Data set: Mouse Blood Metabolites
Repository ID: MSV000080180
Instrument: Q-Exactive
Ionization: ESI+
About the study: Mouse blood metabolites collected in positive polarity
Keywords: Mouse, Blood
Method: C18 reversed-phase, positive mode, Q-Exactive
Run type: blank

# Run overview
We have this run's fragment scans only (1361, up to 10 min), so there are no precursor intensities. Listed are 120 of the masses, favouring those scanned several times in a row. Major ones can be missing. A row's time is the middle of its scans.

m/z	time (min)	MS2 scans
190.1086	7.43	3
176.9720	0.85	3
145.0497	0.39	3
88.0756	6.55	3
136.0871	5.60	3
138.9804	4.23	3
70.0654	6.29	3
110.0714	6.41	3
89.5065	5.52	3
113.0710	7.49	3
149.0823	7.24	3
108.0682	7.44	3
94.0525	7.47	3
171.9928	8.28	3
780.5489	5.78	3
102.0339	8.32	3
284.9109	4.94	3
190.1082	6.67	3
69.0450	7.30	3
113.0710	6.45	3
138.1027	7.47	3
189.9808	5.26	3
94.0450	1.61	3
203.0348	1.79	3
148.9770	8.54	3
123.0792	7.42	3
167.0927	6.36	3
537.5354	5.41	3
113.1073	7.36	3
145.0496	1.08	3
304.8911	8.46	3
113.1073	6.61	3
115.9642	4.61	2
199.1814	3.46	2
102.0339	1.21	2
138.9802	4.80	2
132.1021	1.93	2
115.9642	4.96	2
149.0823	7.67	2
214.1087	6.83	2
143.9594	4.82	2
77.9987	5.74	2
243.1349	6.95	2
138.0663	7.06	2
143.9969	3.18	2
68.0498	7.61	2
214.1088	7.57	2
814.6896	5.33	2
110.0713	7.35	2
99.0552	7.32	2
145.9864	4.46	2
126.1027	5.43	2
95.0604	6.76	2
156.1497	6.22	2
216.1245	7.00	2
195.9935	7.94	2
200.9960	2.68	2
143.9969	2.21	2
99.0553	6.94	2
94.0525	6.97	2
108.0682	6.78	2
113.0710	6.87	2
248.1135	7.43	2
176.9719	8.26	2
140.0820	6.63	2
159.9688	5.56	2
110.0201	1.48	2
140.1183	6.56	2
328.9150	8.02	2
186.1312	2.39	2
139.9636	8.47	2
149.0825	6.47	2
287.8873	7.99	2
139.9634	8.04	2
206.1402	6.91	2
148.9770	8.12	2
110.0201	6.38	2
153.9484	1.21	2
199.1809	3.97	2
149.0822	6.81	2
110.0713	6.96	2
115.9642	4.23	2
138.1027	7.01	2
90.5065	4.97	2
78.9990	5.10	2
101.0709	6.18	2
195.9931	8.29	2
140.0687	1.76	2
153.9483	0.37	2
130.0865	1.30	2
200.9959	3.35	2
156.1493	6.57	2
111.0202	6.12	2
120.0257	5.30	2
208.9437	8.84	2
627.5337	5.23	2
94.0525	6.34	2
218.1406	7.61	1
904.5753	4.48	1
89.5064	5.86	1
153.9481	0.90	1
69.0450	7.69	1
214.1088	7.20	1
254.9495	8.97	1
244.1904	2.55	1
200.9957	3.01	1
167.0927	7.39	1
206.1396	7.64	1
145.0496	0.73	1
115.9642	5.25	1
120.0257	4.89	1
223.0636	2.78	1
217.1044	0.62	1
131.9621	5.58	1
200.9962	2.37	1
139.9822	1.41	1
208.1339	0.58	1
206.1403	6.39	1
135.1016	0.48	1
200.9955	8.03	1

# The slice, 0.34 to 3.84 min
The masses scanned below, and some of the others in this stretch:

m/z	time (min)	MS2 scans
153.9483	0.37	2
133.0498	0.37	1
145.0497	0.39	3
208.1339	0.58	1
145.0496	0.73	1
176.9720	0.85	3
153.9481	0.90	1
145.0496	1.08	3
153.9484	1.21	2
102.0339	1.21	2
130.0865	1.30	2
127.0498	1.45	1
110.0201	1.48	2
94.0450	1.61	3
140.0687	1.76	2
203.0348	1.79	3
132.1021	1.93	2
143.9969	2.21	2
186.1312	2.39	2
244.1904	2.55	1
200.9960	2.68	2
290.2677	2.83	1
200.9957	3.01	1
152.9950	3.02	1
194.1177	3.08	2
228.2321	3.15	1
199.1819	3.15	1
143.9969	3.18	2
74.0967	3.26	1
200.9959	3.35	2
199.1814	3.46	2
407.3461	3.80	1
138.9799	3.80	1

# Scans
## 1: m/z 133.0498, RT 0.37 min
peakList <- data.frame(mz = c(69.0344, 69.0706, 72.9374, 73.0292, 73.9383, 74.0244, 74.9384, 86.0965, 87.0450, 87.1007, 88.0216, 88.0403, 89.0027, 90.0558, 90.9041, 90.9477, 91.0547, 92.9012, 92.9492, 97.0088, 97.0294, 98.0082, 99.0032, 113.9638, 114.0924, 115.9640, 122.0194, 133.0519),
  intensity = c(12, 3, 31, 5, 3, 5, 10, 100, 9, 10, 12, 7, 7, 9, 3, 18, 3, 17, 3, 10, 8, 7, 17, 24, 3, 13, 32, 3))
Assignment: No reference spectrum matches. No formula scored well. Losses from the precursor: CH2O2 + H2O to 69.0344. Low-mass fragments fit 88.0403 C3H6NO2+, 87.0450 C4H7O2+, 74.0244 C2H4NO2+, 73.0292 C3H5O2+, 69.0344 C4H5O+.

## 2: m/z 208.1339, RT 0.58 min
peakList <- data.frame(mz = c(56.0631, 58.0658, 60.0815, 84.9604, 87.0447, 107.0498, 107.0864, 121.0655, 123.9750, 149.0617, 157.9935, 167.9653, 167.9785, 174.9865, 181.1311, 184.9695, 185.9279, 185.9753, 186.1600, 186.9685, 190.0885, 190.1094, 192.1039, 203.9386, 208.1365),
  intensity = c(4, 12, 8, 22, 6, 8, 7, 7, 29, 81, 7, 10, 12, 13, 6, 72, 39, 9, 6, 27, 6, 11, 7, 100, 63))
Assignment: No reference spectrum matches. No formula scored well. Losses from the precursor: C3H9N to 149.0617. Low-mass fragments fit 107.0864 C8H11+, 87.0447 C4H7O2+, 60.0815 C3H10N+, 58.0658 C3H8N+.

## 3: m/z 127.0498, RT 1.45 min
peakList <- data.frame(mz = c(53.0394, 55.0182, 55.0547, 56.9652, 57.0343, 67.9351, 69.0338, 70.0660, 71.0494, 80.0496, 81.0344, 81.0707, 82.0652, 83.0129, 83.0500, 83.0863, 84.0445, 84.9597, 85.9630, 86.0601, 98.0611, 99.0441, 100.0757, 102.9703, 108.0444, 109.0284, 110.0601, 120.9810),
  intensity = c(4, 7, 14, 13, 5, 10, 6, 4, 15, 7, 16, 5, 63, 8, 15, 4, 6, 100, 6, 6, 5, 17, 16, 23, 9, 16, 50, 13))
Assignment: Best ion formula, uncertain: C5H7N2O2+. Much of the strong signal is not assigned to this ion.

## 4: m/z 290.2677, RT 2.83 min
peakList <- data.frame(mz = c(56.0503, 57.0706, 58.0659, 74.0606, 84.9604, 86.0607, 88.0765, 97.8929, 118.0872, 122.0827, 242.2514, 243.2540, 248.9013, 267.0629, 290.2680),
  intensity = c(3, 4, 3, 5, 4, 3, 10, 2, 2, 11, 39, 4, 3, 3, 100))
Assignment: Ion C16H36NO3+, likely [M+H]+ of C16H35NO3; structure open.

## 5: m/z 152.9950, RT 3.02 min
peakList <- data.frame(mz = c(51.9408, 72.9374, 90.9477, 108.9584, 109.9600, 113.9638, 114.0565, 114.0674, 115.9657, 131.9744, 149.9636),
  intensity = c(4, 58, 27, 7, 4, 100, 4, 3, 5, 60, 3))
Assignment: Likely inorganic or metal-containing ion.

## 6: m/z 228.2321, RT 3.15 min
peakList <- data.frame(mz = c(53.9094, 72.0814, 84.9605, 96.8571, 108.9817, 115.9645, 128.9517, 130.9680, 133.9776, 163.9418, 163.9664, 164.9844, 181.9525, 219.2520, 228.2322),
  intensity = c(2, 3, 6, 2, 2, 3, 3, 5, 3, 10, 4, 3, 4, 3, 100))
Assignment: Best ion formula, uncertain: C14H30NO+. This scan alone may not settle the call.

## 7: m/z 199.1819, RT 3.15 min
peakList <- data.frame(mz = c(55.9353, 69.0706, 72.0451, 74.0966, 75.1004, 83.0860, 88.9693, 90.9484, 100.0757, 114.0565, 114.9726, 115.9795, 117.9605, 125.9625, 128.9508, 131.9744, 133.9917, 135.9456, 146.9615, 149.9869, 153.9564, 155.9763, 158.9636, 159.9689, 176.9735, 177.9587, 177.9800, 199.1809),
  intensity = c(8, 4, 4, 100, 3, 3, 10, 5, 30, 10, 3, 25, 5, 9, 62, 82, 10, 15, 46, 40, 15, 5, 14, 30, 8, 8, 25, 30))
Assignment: Ion C11H23N2O+, likely [M+H]+ of C11H22N2O; structure open. Much of the strong signal is not assigned to this ion.

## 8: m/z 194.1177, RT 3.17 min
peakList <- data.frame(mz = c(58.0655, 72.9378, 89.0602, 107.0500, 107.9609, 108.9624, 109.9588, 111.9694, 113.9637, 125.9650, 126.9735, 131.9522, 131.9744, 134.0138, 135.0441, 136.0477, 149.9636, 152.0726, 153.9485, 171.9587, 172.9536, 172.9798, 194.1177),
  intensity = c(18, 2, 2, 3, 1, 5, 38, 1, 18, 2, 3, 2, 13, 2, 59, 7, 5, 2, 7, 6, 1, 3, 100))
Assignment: The ion is C11H16NO2+.

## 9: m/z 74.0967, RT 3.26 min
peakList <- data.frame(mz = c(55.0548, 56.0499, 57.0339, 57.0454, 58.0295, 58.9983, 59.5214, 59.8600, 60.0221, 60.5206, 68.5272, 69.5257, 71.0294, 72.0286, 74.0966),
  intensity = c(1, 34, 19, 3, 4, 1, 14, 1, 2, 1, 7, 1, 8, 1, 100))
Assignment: Best ion formula, uncertain: C4H12N+. This scan alone may not settle the call.

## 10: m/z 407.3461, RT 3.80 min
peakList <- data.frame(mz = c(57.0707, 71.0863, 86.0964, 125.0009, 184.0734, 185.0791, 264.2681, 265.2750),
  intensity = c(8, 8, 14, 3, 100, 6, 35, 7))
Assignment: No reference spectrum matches. No formula scored well. Low-mass fragments fit 86.0964 C5H12N+, 71.0863 C5H11+, 57.0707 C4H9+.

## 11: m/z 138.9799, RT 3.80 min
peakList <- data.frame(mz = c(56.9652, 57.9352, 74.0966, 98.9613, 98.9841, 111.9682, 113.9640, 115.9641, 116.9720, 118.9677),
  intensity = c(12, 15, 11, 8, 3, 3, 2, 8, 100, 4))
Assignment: Likely inorganic or metal-containing ion.

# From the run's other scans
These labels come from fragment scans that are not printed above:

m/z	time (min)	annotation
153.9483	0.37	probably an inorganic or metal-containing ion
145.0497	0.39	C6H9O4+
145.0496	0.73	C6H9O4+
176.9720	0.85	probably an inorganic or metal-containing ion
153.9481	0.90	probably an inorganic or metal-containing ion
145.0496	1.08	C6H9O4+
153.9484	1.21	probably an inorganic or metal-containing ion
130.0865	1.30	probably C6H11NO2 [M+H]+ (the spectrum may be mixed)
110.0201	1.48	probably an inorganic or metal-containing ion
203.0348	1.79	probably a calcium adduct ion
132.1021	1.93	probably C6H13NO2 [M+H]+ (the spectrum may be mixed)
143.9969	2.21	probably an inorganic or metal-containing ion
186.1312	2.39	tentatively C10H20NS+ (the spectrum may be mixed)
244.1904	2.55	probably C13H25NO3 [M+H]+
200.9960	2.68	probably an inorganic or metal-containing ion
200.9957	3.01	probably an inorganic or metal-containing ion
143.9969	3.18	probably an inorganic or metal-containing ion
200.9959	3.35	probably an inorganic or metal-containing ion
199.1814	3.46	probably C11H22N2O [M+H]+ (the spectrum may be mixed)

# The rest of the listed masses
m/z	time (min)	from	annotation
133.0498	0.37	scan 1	unknown
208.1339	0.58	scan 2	unknown
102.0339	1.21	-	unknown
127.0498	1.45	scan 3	tentatively C5H7N2O2+ (the spectrum may be mixed)
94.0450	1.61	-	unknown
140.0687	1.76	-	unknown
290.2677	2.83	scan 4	probably C16H35NO3 [M+H]+
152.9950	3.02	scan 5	probably an inorganic or metal-containing ion
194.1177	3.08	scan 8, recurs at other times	probably C11H16NO2+ (perhaps background, or a peak's tail)
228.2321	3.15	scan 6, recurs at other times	tentatively C14H30NO+ (perhaps background, or a peak's tail)
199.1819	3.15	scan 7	probably C11H22N2O [M+H]+ (the spectrum may be mixed)
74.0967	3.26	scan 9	tentatively C4H12N+
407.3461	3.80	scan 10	unknown
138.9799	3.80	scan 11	probably an inorganic or metal-containing ion